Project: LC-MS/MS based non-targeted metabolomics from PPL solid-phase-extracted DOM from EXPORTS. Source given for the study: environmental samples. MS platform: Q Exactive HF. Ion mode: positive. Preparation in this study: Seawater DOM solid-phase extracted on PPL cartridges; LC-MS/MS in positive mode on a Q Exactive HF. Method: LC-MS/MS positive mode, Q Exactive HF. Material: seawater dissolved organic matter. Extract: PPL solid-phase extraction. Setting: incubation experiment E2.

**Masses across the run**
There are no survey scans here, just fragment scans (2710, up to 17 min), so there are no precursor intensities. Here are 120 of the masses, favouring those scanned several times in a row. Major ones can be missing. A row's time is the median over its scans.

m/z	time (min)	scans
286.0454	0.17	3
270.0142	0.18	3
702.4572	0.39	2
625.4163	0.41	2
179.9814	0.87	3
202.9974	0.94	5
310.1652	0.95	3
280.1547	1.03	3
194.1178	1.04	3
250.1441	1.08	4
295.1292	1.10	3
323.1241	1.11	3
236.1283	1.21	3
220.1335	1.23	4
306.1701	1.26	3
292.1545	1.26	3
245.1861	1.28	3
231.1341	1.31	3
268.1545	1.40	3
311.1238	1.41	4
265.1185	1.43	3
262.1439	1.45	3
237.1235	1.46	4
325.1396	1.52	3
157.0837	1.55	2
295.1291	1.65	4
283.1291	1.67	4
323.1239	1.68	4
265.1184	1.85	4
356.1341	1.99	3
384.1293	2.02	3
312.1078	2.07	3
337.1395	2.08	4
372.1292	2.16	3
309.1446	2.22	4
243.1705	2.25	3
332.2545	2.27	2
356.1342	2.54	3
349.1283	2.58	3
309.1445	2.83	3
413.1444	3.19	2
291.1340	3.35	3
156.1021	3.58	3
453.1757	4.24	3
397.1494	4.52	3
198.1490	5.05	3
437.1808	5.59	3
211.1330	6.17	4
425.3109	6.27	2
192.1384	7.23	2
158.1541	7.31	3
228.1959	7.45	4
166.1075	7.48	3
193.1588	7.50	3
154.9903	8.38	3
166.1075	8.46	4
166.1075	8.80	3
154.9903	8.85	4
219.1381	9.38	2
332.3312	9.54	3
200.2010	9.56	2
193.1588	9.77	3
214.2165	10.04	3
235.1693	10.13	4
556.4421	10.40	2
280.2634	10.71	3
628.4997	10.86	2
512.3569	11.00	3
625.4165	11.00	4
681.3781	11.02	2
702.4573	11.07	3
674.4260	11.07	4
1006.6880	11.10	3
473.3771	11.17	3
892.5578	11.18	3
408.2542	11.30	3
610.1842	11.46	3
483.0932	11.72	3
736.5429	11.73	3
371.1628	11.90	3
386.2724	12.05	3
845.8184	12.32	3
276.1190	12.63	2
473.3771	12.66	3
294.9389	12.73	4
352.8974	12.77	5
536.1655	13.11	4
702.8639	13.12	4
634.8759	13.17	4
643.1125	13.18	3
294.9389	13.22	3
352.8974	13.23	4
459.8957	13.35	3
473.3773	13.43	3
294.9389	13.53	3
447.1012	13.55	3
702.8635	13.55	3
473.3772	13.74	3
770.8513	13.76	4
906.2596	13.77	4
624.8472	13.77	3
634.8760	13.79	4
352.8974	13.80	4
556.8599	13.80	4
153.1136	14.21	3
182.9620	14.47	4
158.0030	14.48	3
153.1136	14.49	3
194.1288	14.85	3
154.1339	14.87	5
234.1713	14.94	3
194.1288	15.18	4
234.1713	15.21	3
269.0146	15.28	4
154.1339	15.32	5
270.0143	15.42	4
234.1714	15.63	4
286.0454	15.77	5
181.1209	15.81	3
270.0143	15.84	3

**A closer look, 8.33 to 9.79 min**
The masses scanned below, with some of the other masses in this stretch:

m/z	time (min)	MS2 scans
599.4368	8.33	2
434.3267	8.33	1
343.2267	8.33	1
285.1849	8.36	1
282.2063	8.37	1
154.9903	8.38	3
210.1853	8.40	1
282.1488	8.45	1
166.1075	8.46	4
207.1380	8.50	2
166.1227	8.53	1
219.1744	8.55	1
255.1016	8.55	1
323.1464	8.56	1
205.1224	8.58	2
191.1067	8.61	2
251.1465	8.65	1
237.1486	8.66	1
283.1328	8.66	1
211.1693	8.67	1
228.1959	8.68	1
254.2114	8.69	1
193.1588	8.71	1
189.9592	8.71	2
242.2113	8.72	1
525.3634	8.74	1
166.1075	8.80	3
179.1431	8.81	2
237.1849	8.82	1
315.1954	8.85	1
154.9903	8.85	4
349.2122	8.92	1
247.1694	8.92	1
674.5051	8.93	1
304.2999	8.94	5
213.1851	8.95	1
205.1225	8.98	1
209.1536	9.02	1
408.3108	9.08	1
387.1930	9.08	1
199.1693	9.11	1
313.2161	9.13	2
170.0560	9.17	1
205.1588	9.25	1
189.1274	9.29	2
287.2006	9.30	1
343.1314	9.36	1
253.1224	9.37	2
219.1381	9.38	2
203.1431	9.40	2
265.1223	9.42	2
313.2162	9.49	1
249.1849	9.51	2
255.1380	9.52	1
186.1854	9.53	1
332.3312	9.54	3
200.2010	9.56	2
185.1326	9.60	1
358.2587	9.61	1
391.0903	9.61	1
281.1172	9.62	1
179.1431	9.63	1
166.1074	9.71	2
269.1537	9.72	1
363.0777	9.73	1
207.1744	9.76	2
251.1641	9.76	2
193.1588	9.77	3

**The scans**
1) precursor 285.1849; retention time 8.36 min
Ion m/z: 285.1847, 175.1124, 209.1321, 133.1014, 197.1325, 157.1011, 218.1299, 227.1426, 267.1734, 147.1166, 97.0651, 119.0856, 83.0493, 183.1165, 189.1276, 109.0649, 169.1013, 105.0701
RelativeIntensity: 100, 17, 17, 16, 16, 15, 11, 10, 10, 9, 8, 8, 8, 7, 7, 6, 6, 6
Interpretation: Ion formula C19H25O2+; adduct and structure open.
Annotated peaks:
  285.1847 C19H25O2+ (precursor)
  218.1299 C14H18O2+•
  197.1325 C15H17+
  189.1276 C13H17O+
  183.1165 C14H15+
  175.1124 C12H15O+
  169.1013 C13H13+
  157.1011 C12H13+
  147.1166 C11H15+
  133.1014 C10H13+
  119.0856 C9H11+
  109.0649 C7H9O+
  105.0701 C8H9+
  97.0651 C6H9O+
  83.0493 C5H7O+
Ranked candidates:
  0.25 Androsta-4,6-diene-3,17-dione, CC12CCC3C(C=CC4=CC(=O)CCC43C)C1CCC2=O as [M+H]+
  0.04 6beta-hydroxyandrost-4-ene-3,17-dione, CC12CCC3C(CC(O)C4=CC(=O)CCC43C)C1CCC2=O as [M+H-H2O]+
  0.03 CC12CCC3C4(C)CCC(=O)C=C4CCC3(O)C1CCC2=O as [M+H-H2O]+
  0.68 something else

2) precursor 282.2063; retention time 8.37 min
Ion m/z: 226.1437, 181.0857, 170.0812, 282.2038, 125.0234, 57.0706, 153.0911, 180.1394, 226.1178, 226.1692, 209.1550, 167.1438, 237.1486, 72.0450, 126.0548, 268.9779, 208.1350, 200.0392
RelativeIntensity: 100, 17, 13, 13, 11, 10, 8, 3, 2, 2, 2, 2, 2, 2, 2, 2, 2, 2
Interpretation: Ion C16H28NO3+, likely [M+H]+ of C16H27NO3; structure open.
Annotated peaks:
  226.1437 C12H20NO3+
  181.0857 C10H13O3+
  170.0812 C8H12NO3+
  153.0911 C9H13O2+
  125.0234 C6H5O3+
  57.0706 C4H9+

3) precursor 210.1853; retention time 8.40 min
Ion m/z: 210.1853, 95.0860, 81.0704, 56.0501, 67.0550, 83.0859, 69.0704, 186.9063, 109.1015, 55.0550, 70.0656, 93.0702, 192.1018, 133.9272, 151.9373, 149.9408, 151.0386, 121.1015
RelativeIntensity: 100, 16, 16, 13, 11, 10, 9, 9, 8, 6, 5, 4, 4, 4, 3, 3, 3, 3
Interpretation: Ion formula C13H24NO+; adduct and structure open.
Annotated peaks:
  210.1853 C13H24NO+ (precursor)
  121.1015 C9H13+
  109.1015 C8H13+
  95.0860 C7H11+
  93.0702 C7H9+
  83.0859 C6H11+
  81.0704 C6H9+
  70.0656 C4H8N+
  69.0704 C5H9+
  67.0550 C5H7+
  56.0501 C3H6N+
  55.0550 C4H7+

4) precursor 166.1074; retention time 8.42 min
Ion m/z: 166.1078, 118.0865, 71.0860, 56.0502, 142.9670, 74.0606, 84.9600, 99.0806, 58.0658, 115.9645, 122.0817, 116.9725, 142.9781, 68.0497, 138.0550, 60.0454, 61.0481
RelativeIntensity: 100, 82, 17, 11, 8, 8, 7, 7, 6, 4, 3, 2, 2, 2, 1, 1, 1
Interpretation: Ion formula C6H16NO4+; adduct and structure open.
Annotated peaks:
  166.1078 C6H16NO4+ (precursor)
  122.0817 C4H12NO3+
  118.0865 C5H12NO2+
  74.0606 C3H8NO+
  71.0860 C5H11+
  58.0658 C3H8N+
  56.0502 C3H6N+
Ranked candidates for C6H15NO4 [M+H]+:
  0.48 2-hydroxy-N,N-bis(2-hydroxyethyl)ethanamine oxide, [O-][N+](CCO)(CCO)CCO
  0.52 something else

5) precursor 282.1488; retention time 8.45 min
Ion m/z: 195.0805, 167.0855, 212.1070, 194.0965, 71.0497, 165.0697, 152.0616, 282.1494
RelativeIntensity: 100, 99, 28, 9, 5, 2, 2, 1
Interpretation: Ion C18H20NO2+, likely [M+H]+ of C18H19NO2; structure open.
Annotated peaks:
  282.1494 C18H20NO2+ (precursor)
  212.1070 C14H14NO+
  195.0805 C14H11O+
  194.0965 C14H12N+
  167.0855 C13H11+
  71.0497 C4H7O+
Ranked candidates for C18H19NO2 [M+H]+:
  0.07 CCCC(=O)NC(C(=O)c1ccccc1)c1ccccc1 (in silico)
  0.05 2-methyl-N-(2-oxo-1,2-diphenylethyl)propanamide, CC(C)C(=O)NC(C(=O)c1ccccc1)c1ccccc1
  0.88 something else

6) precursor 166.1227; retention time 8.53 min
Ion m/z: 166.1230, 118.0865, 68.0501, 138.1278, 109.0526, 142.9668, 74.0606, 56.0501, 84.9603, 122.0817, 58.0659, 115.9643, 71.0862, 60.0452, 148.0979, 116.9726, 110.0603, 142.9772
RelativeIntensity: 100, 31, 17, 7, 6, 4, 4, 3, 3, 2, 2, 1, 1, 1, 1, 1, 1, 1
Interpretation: Ion formula probably C10H16NO+.
Annotated peaks:
  166.1230 C10H16NO+ (precursor)
  138.1278 C9H16N+
  109.0526 C6H7NO+•
  74.0606 C3H8NO+
  71.0862 C5H11+
  68.0501 C4H6N+
  58.0659 C3H8N+
  56.0501 C3H6N+

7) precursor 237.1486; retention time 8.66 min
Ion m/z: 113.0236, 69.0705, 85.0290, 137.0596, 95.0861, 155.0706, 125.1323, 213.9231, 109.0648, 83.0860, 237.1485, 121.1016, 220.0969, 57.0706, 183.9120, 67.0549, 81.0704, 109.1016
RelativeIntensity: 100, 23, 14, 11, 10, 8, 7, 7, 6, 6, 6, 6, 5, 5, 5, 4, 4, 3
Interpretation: Ion formula C14H21O3+; adduct and structure open.
Annotated peaks:
  237.1485 C14H21O3+ (precursor)
  155.0706 C8H11O3+
  137.0596 C8H9O2+
  125.1323 C9H17+
  121.1016 C9H13+
  113.0236 C5H5O3+
  109.0648 C7H9O+
  95.0861 C7H11+
  85.0290 C4H5O2+
  83.0860 C6H11+
  81.0704 C6H9+
  69.0705 C5H9+
  67.0549 C5H7+
  57.0706 C4H9+

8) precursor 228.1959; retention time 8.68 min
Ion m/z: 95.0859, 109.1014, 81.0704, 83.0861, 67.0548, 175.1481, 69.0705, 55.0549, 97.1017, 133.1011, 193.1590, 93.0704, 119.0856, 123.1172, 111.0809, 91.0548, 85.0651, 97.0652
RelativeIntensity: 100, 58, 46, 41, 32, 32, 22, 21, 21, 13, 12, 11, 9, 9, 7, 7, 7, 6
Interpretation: Ion formula C13H26NO2+; adduct and structure open. Likely class: Fatty Acyls.
Annotated peaks:
  193.1590 C13H21O+
  175.1481 C13H19+
  133.1011 C10H13+
  123.1172 C9H15+
  119.0856 C9H11+
  111.0809 C7H11O+
  109.1014 C8H13+
  97.1017 C7H13+
  97.0652 C6H9O+
  95.0859 C7H11+
  93.0704 C7H9+
  91.0548 C7H7+
  85.0651 C5H9O+
  83.0861 C6H11+
  81.0704 C6H9+
  69.0705 C5H9+
  67.0548 C5H7+
  55.0549 C4H7+

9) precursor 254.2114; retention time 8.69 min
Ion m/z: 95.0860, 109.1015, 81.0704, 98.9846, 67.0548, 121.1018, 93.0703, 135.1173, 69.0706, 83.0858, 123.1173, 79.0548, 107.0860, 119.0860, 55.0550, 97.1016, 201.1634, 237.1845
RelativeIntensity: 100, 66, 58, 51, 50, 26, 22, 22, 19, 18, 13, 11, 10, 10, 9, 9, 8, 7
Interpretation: Ion formula C15H28NO2+; adduct and structure open.
Annotated peaks:
  135.1173 C10H15+
  123.1173 C9H15+
  121.1018 C9H13+
  119.0860 C9H11+
  109.1015 C8H13+
  107.0860 C8H11+
  97.1016 C7H13+
  95.0860 C7H11+
  93.0703 C7H9+
  83.0858 C6H11+
  81.0704 C6H9+
  79.0548 C6H7+
  69.0706 C5H9+
  67.0548 C5H7+
  55.0550 C4H7+

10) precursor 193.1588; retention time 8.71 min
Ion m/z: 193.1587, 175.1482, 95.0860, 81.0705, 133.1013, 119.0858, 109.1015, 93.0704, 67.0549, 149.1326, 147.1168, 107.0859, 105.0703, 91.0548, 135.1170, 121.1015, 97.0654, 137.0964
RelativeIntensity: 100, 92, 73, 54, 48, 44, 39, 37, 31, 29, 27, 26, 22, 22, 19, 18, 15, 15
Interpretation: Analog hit: 12-Hydroxy lauric acid | O=C(O)CCCCCCCCCCCO | [M+H-2H2O]+ | delta +12.0000 | +C. 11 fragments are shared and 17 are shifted. That gives C13H21O+.
Annotated peaks:
  193.1587 C13H21O+ (precursor)
  175.1482 C13H19+
  149.1326 C11H17+
  147.1168 C11H15+
  137.0964 C9H13O+
  135.1170 C10H15+
  133.1013 C10H13+
  121.1015 C9H13+
  119.0858 C9H11+
  109.1015 C8H13+
  107.0859 C8H11+
  105.0703 C8H9+
  97.0654 C6H9O+
  95.0860 C7H11+
  93.0704 C7H9+
  91.0548 C7H7+
  81.0705 C6H9+
  67.0549 C5H7+

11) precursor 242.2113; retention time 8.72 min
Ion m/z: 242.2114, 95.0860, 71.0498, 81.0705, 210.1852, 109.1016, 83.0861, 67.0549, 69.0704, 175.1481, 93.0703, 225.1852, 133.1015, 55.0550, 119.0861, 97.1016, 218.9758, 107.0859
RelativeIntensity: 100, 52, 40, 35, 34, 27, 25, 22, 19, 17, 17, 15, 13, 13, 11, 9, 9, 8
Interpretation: Ion formula C14H28NO2+; adduct and structure open.
Annotated peaks:
  242.2114 C14H28NO2+ (precursor)
  225.1852 C14H25O2+
  210.1852 C13H24NO+
  175.1481 C13H19+
  133.1015 C10H13+
  119.0861 C9H11+
  109.1016 C8H13+
  107.0859 C8H11+
  97.1016 C7H13+
  95.0860 C7H11+
  93.0703 C7H9+
  83.0861 C6H11+
  81.0705 C6H9+
  71.0498 C4H7O+
  69.0704 C5H9+
  67.0549 C5H7+
  55.0550 C4H7+

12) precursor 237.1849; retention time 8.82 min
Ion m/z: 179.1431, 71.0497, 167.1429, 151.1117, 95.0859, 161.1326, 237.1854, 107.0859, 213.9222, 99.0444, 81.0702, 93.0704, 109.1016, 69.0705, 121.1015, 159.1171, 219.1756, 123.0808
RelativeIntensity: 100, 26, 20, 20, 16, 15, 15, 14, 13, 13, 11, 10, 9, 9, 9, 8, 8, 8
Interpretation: Ion C15H25O2+, likely [M+H]+ of C15H24O2; structure open.
Annotated peaks:
  237.1854 C15H25O2+ (precursor)
  219.1756 C15H23O+
  179.1431 C12H19O+
  167.1429 C11H19O+
  161.1326 C12H17+
  159.1171 C12H15+
  151.1117 C10H15O+
  123.0808 C8H11O+
  121.1015 C9H13+
  109.1016 C8H13+
  107.0859 C8H11+
  99.0444 C5H7O2+
  95.0859 C7H11+
  93.0704 C7H9+
  81.0702 C6H9+
  71.0497 C4H7O+
  69.0705 C5H9+

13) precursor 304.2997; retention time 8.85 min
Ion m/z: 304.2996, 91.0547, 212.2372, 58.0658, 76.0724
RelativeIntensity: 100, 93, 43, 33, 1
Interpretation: [M]+ of C21H38N: Benzododecinium, CCCCCCCCCCCC[N+](C)(C)Cc1ccccc1, or an isomer much like it.
Annotated peaks:
  304.2996 C21H38N+ (precursor)
  212.2372 C14H30N+
  91.0547 C7H7+
  58.0658 C3H8N+

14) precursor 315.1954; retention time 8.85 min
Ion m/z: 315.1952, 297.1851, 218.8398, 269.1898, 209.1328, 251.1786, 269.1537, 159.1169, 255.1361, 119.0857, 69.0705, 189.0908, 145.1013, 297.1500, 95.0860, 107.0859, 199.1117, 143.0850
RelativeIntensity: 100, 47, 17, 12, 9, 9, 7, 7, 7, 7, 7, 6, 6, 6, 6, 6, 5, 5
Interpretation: Ion formula C20H27O3+; adduct and structure open.
Annotated peaks:
  315.1952 C20H27O3+ (precursor)
  297.1851 C20H25O2+
  269.1537 C18H21O2+
  209.1328 C16H17+
  199.1117 C14H15O+
  189.0908 C12H13O2+
  159.1169 C12H15+
  145.1013 C11H13+
  143.0850 C11H11+
  119.0857 C9H11+
  107.0859 C8H11+
  95.0860 C7H11+
  69.0705 C5H9+

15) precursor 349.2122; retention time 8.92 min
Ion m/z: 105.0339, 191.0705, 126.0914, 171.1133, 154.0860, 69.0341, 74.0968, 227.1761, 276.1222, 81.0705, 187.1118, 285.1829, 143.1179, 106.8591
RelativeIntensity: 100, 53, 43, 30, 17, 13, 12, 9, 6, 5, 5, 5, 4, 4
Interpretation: Ion C19H29N2O4+, likely [M+H]+ of C19H28N2O4; structure open.
Annotated peaks:
  227.1761 C12H23N2O2+
  191.0705 C11H11O3+
  187.1118 C13H15O+
  171.1133 C8H15N2O2+
  154.0860 C8H12NO2+
  143.1179 C7H15N2O+
  126.0914 C7H12NO+
  105.0339 C7H5O+
  81.0705 C6H9+
  74.0968 C4H12N+
  69.0341 C4H5O+

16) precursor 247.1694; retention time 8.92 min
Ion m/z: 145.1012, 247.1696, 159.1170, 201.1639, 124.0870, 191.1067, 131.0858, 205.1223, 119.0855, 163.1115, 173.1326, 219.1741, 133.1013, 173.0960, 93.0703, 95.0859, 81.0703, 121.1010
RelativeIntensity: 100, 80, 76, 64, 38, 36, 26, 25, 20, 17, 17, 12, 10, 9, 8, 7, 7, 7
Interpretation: Ion formula C16H23O2+; adduct and structure open.
Annotated peaks:
  247.1696 C16H23O2+ (precursor)
  219.1741 C15H23O+
  205.1223 C13H17O2+
  201.1639 C15H21+
  191.1067 C12H15O2+
  173.1326 C13H17+
  173.0960 C12H13O+
  163.1115 C11H15O+
  159.1170 C12H15+
  145.1012 C11H13+
  133.1013 C10H13+
  131.0858 C10H11+
  121.1010 C9H13+
  119.0855 C9H11+
  95.0859 C7H11+
  93.0703 C7H9+
  81.0703 C6H9+

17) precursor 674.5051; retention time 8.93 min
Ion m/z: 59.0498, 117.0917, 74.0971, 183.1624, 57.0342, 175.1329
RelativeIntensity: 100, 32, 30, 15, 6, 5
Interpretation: Ion formula C33H72NO12+; adduct and structure open. Likely class: Organooxygen compounds.
Annotated peaks:
  175.1329 C9H19O3+
  117.0917 C6H13O2+
  59.0498 C3H7O+
  57.0342 C3H5O+

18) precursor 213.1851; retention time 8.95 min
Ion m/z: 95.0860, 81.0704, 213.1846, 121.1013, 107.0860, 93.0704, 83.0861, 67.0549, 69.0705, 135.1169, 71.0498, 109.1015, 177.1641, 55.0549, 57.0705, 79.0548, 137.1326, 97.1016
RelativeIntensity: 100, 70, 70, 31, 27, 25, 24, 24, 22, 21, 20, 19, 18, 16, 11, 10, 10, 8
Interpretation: Ion C13H25O2+, likely [M+H]+ of C13H24O2; structure open.
Annotated peaks:
  213.1846 C13H25O2+ (precursor)
  177.1641 C13H21+
  137.1326 C10H17+
  135.1169 C10H15+
  109.1015 C8H13+
  107.0860 C8H11+
  97.1016 C7H13+
  95.0860 C7H11+
  93.0704 C7H9+
  83.0861 C6H11+
  81.0704 C6H9+
  79.0548 C6H7+
  71.0498 C4H7O+
  69.0705 C5H9+
  67.0549 C5H7+
  57.0705 C4H9+
  55.0549 C4H7+

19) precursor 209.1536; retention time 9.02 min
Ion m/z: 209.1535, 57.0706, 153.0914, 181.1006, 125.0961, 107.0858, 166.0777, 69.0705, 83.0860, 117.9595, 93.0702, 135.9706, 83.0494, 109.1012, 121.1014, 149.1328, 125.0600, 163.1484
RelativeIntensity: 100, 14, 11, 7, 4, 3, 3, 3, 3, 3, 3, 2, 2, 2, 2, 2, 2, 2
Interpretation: Ion formula C13H21O2+; adduct and structure open.
Annotated peaks:
  209.1535 C13H21O2+ (precursor)
  163.1484 C12H19+
  153.0914 C9H13O2+
  149.1328 C11H17+
  125.0961 C8H13O+
  125.0600 C7H9O2+
  121.1014 C9H13+
  109.1012 C8H13+
  107.0858 C8H11+
  93.0702 C7H9+
  83.0860 C6H11+
  83.0494 C5H7O+
  69.0705 C5H9+
  57.0706 C4H9+

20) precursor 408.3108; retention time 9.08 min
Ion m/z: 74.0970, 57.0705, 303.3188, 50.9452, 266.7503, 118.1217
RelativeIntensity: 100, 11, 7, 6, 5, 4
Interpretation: Ion formula C24H42NO4+; adduct and structure open.
Annotated peaks:
  74.0970 C4H12N+
  57.0705 C4H9+

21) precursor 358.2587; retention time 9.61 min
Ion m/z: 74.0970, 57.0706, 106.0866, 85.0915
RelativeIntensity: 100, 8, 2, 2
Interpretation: Ion formula C19H36NO5+; adduct and structure open.
Annotated peaks:
  74.0970 C4H12N+
  57.0706 C4H9+

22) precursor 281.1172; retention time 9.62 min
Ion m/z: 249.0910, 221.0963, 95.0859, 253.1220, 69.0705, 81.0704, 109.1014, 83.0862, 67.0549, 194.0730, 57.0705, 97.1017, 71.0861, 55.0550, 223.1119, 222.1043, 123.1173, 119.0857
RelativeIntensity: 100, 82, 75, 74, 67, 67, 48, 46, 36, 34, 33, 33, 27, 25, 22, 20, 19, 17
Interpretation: Ion formula C18H17O3+; adduct and structure open.
Annotated peaks:
  249.0910 C17H13O2+
  223.1119 C16H15O+
  222.1043 C16H14O+•
  221.0963 C16H13O+
  194.0730 C14H10O+•
  119.0857 C9H11+
  95.0859 C7H11+
  83.0862 C6H11+
  81.0704 C6H9+
  69.0705 C5H9+
  67.0549 C5H7+
  57.0705 C4H9+
  55.0550 C4H7+

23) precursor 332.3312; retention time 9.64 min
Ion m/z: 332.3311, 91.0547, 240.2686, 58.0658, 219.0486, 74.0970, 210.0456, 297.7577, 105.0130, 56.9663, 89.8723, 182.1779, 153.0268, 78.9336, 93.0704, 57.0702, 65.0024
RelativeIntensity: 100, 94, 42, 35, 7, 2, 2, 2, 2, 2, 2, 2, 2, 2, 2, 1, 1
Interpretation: Ion formula C23H42N+; adduct and structure open.
Annotated peaks:
  332.3311 C23H42N+ (precursor)
  240.2686 C16H34N+
  91.0547 C7H7+
  58.0658 C3H8N+

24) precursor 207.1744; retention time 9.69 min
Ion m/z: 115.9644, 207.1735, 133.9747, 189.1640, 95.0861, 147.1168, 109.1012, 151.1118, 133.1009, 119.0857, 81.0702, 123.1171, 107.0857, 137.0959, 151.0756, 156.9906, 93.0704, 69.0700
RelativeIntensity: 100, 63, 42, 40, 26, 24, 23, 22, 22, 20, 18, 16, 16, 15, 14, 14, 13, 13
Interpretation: Neutral losses: H2O to 189.1640, C4H8 to 151.1118. Low-mass fragments fit 151.1118 C10H15O+, 147.1168 C11H15+, 123.1171 C9H15+, 119.0857 C9H11+, 109.1012 C8H13+, 107.0857 C8H11+, 95.0861 C7H11+, 93.0704 C7H9+, 81.0702 C6H9+, 69.0700 C5H9+. Formula: undetermined. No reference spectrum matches.

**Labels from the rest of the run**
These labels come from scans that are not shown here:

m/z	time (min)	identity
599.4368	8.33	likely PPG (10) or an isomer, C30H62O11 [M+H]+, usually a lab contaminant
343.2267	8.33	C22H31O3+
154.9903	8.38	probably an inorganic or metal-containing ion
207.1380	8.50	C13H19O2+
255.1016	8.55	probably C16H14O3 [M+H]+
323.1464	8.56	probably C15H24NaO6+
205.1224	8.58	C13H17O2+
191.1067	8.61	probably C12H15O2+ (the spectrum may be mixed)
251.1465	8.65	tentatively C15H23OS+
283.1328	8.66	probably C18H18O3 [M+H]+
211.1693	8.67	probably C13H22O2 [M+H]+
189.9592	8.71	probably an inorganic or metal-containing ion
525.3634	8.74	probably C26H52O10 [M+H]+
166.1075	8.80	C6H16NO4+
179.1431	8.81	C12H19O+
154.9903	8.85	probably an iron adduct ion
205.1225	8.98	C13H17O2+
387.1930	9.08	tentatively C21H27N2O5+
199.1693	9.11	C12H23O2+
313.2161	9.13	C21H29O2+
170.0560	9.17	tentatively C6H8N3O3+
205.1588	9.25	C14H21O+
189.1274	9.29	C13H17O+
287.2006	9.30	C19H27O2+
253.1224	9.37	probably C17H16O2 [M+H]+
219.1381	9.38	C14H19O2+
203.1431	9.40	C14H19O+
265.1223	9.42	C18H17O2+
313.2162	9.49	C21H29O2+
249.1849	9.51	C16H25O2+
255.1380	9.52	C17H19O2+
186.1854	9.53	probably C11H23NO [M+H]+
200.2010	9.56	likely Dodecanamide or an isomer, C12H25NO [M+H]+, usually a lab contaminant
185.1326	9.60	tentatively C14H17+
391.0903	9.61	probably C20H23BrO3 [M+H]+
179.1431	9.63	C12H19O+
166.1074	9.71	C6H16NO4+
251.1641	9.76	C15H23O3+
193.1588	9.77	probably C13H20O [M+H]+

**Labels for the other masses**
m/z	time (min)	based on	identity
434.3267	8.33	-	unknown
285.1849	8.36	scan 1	C19H25O2+
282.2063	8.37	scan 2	probably C16H27NO3 [M+H]+
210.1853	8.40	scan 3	C13H24NO+
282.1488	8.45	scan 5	probably C18H19NO2 [M+H]+
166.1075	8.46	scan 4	C6H16NO4+
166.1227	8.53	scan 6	tentatively C10H16NO+
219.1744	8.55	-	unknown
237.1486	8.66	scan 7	C14H21O3+
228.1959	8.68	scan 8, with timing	probably [M+NH4]+ of the molecule that gives 211.1693 (C13H22O2)
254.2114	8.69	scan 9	C15H28NO2+
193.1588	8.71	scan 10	C13H21O+
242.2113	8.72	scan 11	C14H28NO2+
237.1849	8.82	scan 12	probably C15H24O2 [M+H]+
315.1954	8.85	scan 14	C20H27O3+
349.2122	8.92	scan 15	probably C19H28N2O4 [M+H]+
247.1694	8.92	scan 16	C16H23O2+
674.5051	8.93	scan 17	C33H72NO12+
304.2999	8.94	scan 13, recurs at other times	Benzododecinium or an isomer, C21H38N [M]+, usually a lab contaminant (perhaps background, or a peak's tail)
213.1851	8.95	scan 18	probably C13H24O2 [M+H]+
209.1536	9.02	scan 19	C13H21O2+
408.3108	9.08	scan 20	C24H42NO4+
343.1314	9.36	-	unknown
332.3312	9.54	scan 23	C23H42N+
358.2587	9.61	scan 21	C19H36NO5+
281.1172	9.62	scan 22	C18H17O3+
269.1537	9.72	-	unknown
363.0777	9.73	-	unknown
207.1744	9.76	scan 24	unknown

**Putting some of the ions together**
- At 8.67 min, 2 masses probably come from one molecule, C13H22O2: 211.1693 [M+H]+ and 228.1959 [M+NH4]+.